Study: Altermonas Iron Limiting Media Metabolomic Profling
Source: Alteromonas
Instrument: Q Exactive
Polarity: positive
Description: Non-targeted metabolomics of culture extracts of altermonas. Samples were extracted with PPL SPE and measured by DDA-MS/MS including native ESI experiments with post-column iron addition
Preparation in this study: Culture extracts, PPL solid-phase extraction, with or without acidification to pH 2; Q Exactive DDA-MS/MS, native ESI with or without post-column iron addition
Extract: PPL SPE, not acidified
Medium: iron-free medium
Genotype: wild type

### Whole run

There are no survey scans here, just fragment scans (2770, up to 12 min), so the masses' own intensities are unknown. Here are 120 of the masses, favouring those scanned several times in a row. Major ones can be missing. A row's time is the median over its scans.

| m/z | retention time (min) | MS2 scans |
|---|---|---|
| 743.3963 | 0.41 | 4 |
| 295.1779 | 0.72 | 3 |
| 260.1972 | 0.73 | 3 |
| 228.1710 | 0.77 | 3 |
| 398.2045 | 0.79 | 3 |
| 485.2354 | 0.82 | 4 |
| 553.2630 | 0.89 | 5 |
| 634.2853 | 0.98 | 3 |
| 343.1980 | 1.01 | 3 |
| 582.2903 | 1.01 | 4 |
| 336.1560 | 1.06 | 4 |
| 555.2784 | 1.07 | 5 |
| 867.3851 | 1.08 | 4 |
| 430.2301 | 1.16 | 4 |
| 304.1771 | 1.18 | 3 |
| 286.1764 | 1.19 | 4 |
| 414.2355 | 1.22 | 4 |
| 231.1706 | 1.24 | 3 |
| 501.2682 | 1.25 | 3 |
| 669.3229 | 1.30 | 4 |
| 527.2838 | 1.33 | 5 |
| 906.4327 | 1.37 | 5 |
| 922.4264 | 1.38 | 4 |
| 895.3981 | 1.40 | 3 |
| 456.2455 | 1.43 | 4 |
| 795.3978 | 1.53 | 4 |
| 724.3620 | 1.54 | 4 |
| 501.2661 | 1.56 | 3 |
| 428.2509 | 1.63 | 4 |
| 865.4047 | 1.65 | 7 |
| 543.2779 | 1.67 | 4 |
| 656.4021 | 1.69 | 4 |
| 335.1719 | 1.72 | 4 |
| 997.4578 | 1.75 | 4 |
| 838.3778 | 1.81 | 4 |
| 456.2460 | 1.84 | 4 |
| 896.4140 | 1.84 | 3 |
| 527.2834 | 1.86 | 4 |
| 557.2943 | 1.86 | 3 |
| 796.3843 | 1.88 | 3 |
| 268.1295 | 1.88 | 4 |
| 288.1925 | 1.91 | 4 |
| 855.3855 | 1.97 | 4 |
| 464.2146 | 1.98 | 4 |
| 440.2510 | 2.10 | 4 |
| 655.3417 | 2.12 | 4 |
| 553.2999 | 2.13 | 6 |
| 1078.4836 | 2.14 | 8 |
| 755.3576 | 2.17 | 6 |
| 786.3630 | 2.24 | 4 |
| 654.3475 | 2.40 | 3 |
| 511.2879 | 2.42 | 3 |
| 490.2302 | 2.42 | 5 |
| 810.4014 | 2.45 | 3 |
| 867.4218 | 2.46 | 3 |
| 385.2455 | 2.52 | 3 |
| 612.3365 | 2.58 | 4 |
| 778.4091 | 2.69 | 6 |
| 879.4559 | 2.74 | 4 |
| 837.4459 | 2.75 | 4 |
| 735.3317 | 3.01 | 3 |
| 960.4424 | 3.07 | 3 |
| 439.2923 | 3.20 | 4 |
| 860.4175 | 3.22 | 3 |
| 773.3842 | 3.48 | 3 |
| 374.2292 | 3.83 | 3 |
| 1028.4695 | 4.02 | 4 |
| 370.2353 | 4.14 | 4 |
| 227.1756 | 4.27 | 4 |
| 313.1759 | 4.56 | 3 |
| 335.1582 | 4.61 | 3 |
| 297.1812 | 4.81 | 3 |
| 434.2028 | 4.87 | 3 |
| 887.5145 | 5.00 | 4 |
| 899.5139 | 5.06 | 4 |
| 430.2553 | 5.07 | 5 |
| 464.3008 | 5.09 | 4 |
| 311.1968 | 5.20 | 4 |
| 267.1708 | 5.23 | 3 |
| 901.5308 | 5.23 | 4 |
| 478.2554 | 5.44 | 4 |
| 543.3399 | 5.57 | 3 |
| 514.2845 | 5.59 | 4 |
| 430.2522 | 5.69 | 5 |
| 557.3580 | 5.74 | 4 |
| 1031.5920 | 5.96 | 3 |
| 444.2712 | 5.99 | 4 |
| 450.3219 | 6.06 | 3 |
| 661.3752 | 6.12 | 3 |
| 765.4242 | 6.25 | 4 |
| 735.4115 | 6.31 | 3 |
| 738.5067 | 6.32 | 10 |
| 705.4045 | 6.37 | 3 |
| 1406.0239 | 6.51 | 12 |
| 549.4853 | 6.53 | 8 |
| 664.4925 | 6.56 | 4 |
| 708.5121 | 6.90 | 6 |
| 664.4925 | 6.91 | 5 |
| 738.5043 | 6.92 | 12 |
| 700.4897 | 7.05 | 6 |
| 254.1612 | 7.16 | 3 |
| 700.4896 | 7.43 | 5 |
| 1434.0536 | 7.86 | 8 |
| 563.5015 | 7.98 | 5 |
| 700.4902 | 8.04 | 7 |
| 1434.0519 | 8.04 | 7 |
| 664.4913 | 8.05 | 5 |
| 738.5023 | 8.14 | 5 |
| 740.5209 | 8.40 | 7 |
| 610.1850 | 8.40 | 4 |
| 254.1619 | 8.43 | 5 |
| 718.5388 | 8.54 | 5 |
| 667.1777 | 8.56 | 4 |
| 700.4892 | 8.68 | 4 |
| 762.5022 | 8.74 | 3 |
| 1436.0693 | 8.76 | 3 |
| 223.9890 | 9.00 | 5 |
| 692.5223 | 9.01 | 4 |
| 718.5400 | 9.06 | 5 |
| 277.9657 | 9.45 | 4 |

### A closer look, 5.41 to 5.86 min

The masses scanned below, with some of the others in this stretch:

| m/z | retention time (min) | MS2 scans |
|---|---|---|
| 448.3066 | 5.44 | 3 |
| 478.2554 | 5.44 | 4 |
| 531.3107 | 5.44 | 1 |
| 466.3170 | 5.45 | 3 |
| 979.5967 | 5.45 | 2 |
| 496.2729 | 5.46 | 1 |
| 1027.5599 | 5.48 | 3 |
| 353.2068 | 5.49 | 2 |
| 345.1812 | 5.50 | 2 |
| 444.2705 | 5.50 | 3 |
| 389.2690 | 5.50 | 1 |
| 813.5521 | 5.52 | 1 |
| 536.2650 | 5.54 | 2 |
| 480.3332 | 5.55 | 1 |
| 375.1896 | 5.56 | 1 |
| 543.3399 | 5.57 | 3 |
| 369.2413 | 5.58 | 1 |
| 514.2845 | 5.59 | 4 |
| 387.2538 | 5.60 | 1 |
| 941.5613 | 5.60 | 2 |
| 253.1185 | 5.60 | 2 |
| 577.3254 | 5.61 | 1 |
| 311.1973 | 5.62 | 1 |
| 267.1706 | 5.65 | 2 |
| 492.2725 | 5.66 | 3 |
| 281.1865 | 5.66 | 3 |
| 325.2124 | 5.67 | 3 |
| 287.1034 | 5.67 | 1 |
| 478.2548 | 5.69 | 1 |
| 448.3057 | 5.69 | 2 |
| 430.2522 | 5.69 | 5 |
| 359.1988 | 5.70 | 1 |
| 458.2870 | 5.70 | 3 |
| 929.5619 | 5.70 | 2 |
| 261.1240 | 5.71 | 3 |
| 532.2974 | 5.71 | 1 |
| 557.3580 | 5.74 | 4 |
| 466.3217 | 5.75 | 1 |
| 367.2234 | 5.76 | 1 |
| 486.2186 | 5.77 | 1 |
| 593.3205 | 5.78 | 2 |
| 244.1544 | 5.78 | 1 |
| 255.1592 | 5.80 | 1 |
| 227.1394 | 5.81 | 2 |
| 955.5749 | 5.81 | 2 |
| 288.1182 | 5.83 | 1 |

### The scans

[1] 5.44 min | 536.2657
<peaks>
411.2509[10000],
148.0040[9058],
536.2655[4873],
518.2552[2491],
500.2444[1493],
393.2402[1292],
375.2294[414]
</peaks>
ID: Level 2: C26H43NO7S | [M+Na]+ | CC(CCC(=O)NCCS(=O)(=O)O)C1CCC2C3C(O)CC4CC(=O)CCC4(C)C3CC(O)C12C.
Peak assignments:
- 411.2509: C24H36NaO4+
- 536.2655: C26H43NNaO7S+ (precursor)

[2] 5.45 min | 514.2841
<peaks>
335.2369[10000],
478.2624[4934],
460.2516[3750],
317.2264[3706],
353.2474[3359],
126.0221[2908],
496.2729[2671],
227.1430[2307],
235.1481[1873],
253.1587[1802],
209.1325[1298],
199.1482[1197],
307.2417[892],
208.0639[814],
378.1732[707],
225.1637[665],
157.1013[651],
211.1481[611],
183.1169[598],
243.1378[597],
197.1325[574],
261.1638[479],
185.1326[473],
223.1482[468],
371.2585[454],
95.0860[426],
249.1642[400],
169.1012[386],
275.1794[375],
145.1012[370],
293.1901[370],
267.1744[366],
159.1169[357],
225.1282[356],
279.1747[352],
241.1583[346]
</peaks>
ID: Appears at about the same time as scan 1, and the two masses fit one molecule, C26H43NO7S, as [M+Na]+ there and [M+H]+ here. So this ion is probably C26H44NO7S+.
Peak assignments:
- 95.0860: C7H11+
- 126.0221: C2H8NO3S+
- 157.1013: C12H13+
- 183.1169: C14H15+
- 185.1326: C14H17+
- 197.1325: C15H17+
- 199.1482: C15H19+
- 208.0639: C7H14NO4S+
- 209.1325: C16H17+
- 211.1481: C16H19+
- 223.1482: C17H19+
- 225.1637: C17H21+
- 227.1430: C16H19O+
- 235.1481: C18H19+
- 243.1378: C16H19O2+
- 249.1642: C19H21+
- 253.1587: C18H21O+
- 261.1638: C20H21+
- 307.2417: C23H31+
- 317.2264: C24H29+
- 335.2369: C24H31O+
- 353.2474: C24H33O2+
- 371.2585: C24H35O3+
- 460.2516: C26H38NO4S+
- 478.2624: C26H40NO5S+
- 496.2729: C26H42NO6S+

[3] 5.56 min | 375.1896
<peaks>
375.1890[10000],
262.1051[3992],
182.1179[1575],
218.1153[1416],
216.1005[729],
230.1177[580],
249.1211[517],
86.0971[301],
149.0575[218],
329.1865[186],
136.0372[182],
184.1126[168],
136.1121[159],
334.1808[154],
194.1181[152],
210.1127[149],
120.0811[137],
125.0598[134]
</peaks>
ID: Likely formula C18H28N2O5 ([M+Na]+, ion C18H28N2NaO5+). This ion alone may not settle the call. (p = 0.87).
Peak assignments:
- 86.0971: C5H12N+
- 136.0372: C5H7NNaO2+
- 149.0575: C7H10NaO2+
- 182.1179: C10H16NO2+
- 184.1126: C13H14N+
- 216.1005: C11H15NNaO2+
- 218.1153: C11H17NNaO2+
- 230.1177: C14H16NO2+
- 249.1211: C11H18N2NaO3+
- 262.1051: C12H17NNaO4+
- 375.1890: C18H28N2NaO5+ (precursor)

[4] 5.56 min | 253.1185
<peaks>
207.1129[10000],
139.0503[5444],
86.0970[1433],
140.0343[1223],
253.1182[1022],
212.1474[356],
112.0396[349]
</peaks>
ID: Likely formula C12H16N2O4 ([M+H]+, ion C12H17N2O4+). (p = 0.96).
Structure candidates for C12H16N2O4 [M+H]+, most likely first:
- CCC(C)C(NC(=O)c1ncccc1O)C(=O)O 0.16
- other 0.84
Peak assignments:
- 86.0970: C5H12N+
- 139.0503: C6H7N2O2+
- 140.0343: C6H6NO3+
- 207.1129: C11H15N2O2+
- 253.1182: C12H17N2O4+ (precursor)

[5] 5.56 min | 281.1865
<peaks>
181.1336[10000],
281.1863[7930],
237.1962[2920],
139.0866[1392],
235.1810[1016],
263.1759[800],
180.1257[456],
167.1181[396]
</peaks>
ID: Ion formula C15H25N2O3+; adduct and structure open. (p = 0.99).
Peak assignments:
- 139.0866: C7H11N2O+
- 181.1336: C10H17N2O+
- 235.1810: C14H23N2O+
- 237.1962: C14H25N2O+
- 263.1759: C15H23N2O2+
- 281.1863: C15H25N2O3+ (precursor)

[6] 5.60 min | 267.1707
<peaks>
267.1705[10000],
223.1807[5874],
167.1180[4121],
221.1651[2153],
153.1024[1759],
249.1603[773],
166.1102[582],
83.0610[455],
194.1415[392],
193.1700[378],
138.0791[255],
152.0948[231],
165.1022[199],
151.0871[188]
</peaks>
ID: Ion formula C14H23N2O3+; adduct and structure open. (p = 0.99).
Peak assignments:
- 83.0610: C4H7N2+
- 153.1024: C8H13N2O+
- 167.1180: C9H15N2O+
- 193.1700: C12H21N2+
- 221.1651: C13H21N2O+
- 223.1807: C13H23N2O+
- 249.1603: C14H21N2O2+
- 267.1705: C14H23N2O3+ (precursor)

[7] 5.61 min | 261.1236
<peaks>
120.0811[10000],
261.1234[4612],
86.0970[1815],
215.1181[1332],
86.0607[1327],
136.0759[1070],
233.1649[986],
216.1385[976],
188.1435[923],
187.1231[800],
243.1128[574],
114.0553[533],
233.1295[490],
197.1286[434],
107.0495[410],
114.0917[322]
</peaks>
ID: Likely formula C14H16N2O3 ([M+H]+, ion C14H17N2O3+). (p = 0.96).
Structure candidates for C14H16N2O3 [M+H]+, most likely first:
- cyclo(Phe-4-Hyp), O=C1C(Cc2ccccc2)N=C(O)C2CC(O)CN12 0.26
- cyclo(-L-Phe-D-6-Hyp), O=C1C(Cc2ccccc2)N=C(O)C2(O)CCCN12 0.10
- 3S-hydroxylcyclo(S-Pro-S-Phe), O=C1NC(Cc2ccccc2)C(=O)N2C(O)CCC12 0.04
- other 0.60
Peak assignments:
- 86.0607: C4H8NO+
- 86.0970: C5H12N+
- 107.0495: C7H7O+
- 114.0553: C5H8NO2+
- 120.0811: C8H10N+
- 136.0759: C8H10NO+
- 187.1231: C12H15N2+
- 215.1181: C13H15N2O+
- 233.1295: C13H17N2O2+
- 243.1128: C14H15N2O2+
- 261.1234: C14H17N2O3+ (precursor)

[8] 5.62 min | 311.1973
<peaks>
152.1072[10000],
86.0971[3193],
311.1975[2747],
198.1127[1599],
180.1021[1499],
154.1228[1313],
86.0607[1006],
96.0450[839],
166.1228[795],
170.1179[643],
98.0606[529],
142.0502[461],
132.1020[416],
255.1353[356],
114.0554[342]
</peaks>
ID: Ion formula C16H27N2O4+; adduct and structure open. (p = 0.98).
Peak assignments:
- 86.0607: C4H8NO+
- 86.0971: C5H12N+
- 96.0450: C5H6NO+
- 98.0606: C5H8NO+
- 132.1020: C6H14NO2+
- 142.0502: C6H8NO3+
- 152.1072: C9H14NO+
- 154.1228: C9H16NO+
- 166.1228: C10H16NO+
- 170.1179: C9H16NO2+
- 180.1021: C10H14NO2+
- 198.1127: C10H16NO3+
- 311.1975: C16H27N2O4+ (precursor)

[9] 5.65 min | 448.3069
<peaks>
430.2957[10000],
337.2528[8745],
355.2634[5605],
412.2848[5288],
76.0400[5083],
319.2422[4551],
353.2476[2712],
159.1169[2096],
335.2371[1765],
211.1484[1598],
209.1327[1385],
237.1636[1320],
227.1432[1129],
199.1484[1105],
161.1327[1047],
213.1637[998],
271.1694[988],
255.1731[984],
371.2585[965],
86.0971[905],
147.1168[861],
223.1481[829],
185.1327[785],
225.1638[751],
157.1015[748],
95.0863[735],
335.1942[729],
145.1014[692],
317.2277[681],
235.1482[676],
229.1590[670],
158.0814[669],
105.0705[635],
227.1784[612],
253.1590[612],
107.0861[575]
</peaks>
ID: Ion formula C26H42NO5+; adduct and structure open. (p = 1.00).
Peak assignments:
- 76.0400: C2H6NO2+
- 86.0971: C5H12N+
- 95.0863: C7H11+
- 105.0705: C8H9+
- 107.0861: C8H11+
- 145.1014: C11H13+
- 147.1168: C11H15+
- 157.1015: C12H13+
- 158.0814: C7H12NO3+
- 159.1169: C12H15+
- 161.1327: C12H17+
- 185.1327: C14H17+
- 199.1484: C15H19+
- 209.1327: C16H17+
- 211.1484: C16H19+
- 213.1637: C16H21+
- 223.1481: C17H19+
- 225.1638: C17H21+
- 227.1432: C16H19O+
- 229.1590: C16H21O+
- 235.1482: C18H19+
- 237.1636: C18H21+
- 271.1694: C18H23O2+
- 317.2277: C24H29+
- 319.2422: C24H31+
- 335.2371: C24H31O+
- 337.2528: C24H33O+
- 353.2476: C24H33O2+
- 355.2634: C24H35O2+
- 371.2585: C24H35O3+
- 412.2848: C26H38NO3+
- 430.2957: C26H40NO4+

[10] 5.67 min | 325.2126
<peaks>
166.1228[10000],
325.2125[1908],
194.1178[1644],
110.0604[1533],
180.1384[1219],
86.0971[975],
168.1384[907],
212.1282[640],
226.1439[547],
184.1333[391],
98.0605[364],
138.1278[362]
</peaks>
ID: Ion formula C17H29N2O4+; adduct and structure open. (p = 0.99).
Peak assignments:
- 86.0971: C5H12N+
- 110.0604: C6H8NO+
- 166.1228: C10H16NO+
- 168.1384: C10H18NO+
- 180.1384: C11H18NO+
- 194.1178: C11H16NO2+
- 212.1282: C11H18NO3+
- 226.1439: C12H20NO3+
- 325.2125: C17H29N2O4+ (precursor)

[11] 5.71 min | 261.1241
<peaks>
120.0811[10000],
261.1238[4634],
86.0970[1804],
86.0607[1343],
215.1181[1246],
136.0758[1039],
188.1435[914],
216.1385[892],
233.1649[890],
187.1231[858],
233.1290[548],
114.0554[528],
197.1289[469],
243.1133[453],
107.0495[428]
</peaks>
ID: Ion formula C14H17N2O3+; adduct and structure open. (p = 1.00).
Peak assignments:
- 86.0607: C4H8NO+
- 86.0970: C5H12N+
- 107.0495: C7H7O+
- 114.0554: C5H8NO2+
- 120.0811: C8H10N+
- 136.0758: C8H10NO+
- 187.1231: C12H15N2+
- 215.1181: C13H15N2O+
- 233.1290: C13H17N2O2+
- 243.1133: C14H15N2O2+
- 261.1238: C14H17N2O3+ (precursor)

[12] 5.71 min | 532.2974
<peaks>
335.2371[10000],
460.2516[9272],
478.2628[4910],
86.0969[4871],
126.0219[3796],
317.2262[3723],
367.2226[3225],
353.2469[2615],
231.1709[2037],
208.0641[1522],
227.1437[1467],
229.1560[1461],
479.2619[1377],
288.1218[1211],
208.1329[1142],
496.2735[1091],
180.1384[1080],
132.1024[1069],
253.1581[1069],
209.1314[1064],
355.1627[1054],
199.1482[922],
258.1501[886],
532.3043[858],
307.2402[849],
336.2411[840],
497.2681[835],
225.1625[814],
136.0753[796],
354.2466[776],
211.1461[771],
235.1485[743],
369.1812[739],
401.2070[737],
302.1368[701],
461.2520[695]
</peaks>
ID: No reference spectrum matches. No confident formula. By mass alone: 132.1024 C6H14NO2+, 86.0969 C5H12N+. Often a marker: 86.0969 (leucine or isoleucine immonium); isomers are possible.

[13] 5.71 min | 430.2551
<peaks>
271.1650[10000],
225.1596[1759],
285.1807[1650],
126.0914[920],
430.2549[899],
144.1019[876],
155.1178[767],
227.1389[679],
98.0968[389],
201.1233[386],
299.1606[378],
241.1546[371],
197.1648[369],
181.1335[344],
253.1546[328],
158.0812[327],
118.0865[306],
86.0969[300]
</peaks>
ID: Likely formula C20H35N3O7 ([M+H]+, ion C20H36N3O7+). (p = 0.98).
Peak assignments:
- 126.0914: C7H12NO+
- 144.1019: C7H14NO2+
- 155.1178: C8H15N2O+
- 225.1596: C12H21N2O2+
- 227.1389: C11H19N2O3+
- 271.1650: C13H23N2O4+
- 285.1807: C14H25N2O4+
- 430.2549: C20H36N3O7+ (precursor)

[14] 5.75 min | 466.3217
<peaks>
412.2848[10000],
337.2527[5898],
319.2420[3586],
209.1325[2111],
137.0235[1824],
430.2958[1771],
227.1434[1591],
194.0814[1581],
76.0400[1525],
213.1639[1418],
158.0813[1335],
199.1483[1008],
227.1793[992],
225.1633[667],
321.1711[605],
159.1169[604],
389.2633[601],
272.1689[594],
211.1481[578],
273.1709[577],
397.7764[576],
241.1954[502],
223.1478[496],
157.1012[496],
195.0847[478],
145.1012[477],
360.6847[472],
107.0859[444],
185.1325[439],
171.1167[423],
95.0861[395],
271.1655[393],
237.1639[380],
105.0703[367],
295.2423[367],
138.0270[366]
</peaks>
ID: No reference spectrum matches. No confident formula. By mass alone: 159.1169 C12H15+, 158.0813 C7H12NO3+, 76.0400 C2H6NO2+.

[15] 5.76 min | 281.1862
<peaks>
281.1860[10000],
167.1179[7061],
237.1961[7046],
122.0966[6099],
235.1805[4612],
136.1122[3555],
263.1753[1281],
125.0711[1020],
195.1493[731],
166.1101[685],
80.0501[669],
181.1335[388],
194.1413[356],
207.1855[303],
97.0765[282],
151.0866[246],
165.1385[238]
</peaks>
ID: Ion formula C15H25N2O3+; adduct and structure open. (p = 0.99).
Peak assignments:
- 80.0501: C5H6N+
- 122.0966: C8H12N+
- 125.0711: C6H9N2O+
- 136.1122: C9H14N+
- 167.1179: C9H15N2O+
- 181.1335: C10H17N2O+
- 195.1493: C11H19N2O+
- 207.1855: C13H23N2+
- 235.1805: C14H23N2O+
- 237.1961: C14H25N2O+
- 263.1753: C15H23N2O2+
- 281.1860: C15H25N2O3+ (precursor)

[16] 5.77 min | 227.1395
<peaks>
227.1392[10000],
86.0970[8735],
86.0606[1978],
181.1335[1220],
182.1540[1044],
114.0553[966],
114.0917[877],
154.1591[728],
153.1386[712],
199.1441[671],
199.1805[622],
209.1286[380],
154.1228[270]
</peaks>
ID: Ion formula C11H19N2O3+; adduct and structure open. (p = 1.00).
Peak assignments:
- 86.0606: C4H8NO+
- 86.0970: C5H12N+
- 114.0553: C5H8NO2+
- 114.0917: C6H12NO+
- 153.1386: C9H17N2+
- 181.1335: C10H17N2O+
- 199.1441: C10H19N2O2+
- 209.1286: C11H17N2O2+
- 227.1392: C11H19N2O3+ (precursor)

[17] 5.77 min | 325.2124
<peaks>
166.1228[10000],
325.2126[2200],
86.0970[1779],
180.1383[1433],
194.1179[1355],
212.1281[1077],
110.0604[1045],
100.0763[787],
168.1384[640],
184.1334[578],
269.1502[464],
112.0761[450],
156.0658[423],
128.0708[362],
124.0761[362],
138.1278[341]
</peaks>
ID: Ion formula C17H29N2O4+; adduct and structure open. (p = 0.99). Likely class: Carboxylic acids and derivatives.
Peak assignments:
- 86.0970: C5H12N+
- 100.0763: C5H10NO+
- 110.0604: C6H8NO+
- 112.0761: C6H10NO+
- 156.0658: C7H10NO3+
- 166.1228: C10H16NO+
- 168.1384: C10H18NO+
- 180.1383: C11H18NO+
- 184.1334: C10H18NO2+
- 194.1179: C11H16NO2+
- 212.1281: C11H18NO3+
- 269.1502: C13H21N2O4+
- 325.2126: C17H29N2O4+ (precursor)

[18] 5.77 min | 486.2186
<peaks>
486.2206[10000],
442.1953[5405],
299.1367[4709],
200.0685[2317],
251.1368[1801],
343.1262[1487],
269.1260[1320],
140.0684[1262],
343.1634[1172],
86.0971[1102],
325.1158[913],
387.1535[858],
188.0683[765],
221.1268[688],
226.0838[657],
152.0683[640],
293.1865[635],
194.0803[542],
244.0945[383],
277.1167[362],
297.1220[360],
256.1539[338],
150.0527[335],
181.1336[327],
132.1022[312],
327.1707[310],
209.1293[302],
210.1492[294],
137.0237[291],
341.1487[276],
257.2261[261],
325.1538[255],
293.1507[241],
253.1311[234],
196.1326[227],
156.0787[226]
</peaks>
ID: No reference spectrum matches. No confident formula. By mass alone: 132.1022 C6H14NO2+, 86.0971 C5H12N+. Often a marker: 86.0971 (leucine or isoleucine immonium); isomers are possible.

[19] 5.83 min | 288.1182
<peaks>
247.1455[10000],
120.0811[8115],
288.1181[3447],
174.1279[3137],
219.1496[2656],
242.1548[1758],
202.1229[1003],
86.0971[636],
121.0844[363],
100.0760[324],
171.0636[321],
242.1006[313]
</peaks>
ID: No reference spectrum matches. No confident formula. By mass alone: 174.1279 C12H16N+, 120.0811 C8H10N+, 86.0971 C5H12N+. Often a marker: 120.0811 (phenylalanine immonium); isomers are possible.

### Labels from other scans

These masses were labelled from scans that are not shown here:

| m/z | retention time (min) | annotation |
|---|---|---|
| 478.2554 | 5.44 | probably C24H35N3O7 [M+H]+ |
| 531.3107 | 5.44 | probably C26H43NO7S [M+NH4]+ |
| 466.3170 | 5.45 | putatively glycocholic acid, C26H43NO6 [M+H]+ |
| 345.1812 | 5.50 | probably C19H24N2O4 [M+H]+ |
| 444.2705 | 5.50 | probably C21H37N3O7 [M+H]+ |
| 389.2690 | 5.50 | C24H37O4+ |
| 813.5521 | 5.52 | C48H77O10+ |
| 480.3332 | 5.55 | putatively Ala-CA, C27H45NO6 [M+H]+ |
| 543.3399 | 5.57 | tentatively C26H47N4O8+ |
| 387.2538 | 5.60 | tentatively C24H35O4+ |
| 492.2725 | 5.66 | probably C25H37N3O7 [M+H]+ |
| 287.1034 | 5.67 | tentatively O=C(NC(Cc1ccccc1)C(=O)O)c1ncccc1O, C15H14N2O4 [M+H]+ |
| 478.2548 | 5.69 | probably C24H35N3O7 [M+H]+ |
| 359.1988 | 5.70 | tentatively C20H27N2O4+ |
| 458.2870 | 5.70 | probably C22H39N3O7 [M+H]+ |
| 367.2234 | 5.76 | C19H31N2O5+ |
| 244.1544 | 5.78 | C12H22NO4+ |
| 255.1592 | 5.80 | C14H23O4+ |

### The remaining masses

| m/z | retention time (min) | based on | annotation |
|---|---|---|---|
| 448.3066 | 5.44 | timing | probably [M+H-H2O]+ of the molecule that gives 466.3170 (putatively glycocholic acid) |
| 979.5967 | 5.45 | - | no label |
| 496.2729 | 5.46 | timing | probably [M+H-H2O]+ of the molecule that gives 531.3107 (C26H43NO7S) |
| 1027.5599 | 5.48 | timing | probably [2M+H]+ of the molecule that gives 536.2650 (C26H43NO7S) |
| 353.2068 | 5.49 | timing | probably [M+H]+ of the molecule that gives 375.1896 (C18H28N2O5) |
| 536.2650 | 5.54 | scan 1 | putatively CC(CCC(=O)NCCS(=O)(=O)O)C1CCC2C3C(O)CC4CC(=O)CCC4(C)C3CC(O)C12C, C26H43NO7S [M+Na]+ |
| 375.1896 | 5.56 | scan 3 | probably C18H28N2O5 [M+Na]+ |
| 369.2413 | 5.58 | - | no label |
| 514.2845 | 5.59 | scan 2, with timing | probably [M+H]+ of the molecule that gives 536.2650 (C26H43NO7S) |
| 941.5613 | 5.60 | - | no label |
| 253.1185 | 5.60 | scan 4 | probably C12H16N2O4 [M+H]+ |
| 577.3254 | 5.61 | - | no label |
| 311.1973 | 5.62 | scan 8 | C16H27N2O4+ |
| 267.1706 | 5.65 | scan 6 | C14H23N2O3+ |
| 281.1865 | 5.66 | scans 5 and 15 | C15H25N2O3+ |
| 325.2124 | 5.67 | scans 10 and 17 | C17H29N2O4+ |
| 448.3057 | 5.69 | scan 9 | C26H42NO5+ |
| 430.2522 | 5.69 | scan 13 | probably C20H35N3O7 [M+H]+ |
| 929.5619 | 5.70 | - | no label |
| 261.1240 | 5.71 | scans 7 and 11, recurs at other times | probably C14H16N2O3 [M+H]+ (perhaps background, or a peak's tail) |
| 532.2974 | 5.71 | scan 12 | no label |
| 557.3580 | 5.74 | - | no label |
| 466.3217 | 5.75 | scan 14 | no label |
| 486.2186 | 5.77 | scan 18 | no label |
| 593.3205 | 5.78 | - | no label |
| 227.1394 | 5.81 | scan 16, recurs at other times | C11H19N2O3+ (perhaps background, or a peak's tail) |
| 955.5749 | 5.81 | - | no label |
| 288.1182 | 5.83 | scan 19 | no label |

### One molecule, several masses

- At 5.44 min, 2 masses probably come from one molecule, C26H43NO7S: 531.3107 [M+NH4]+ and 496.2729 [M+H-H2O]+.
- At 5.45 min, 2 masses probably come from one molecule, putatively glycocholic acid (C26H43NO6): 466.3170 [M+H]+ and 448.3066 [M+H-H2O]+.
- At 5.54 min, 3 masses probably come from one molecule, putatively CC(CCC(=O)NCCS(=O)(=O)O)C1CCC2C3C(O)CC4CC(=O)CCC4(C)C3CC(O)C12C (C26H43NO7S): 536.2650 [M+Na]+, 514.2845 [M+H]+ and 1027.5599 [2M+H]+.
- At 5.56 min, 2 masses probably come from one molecule, C18H28N2O5: 375.1896 [M+Na]+ and 353.2068 [M+H]+.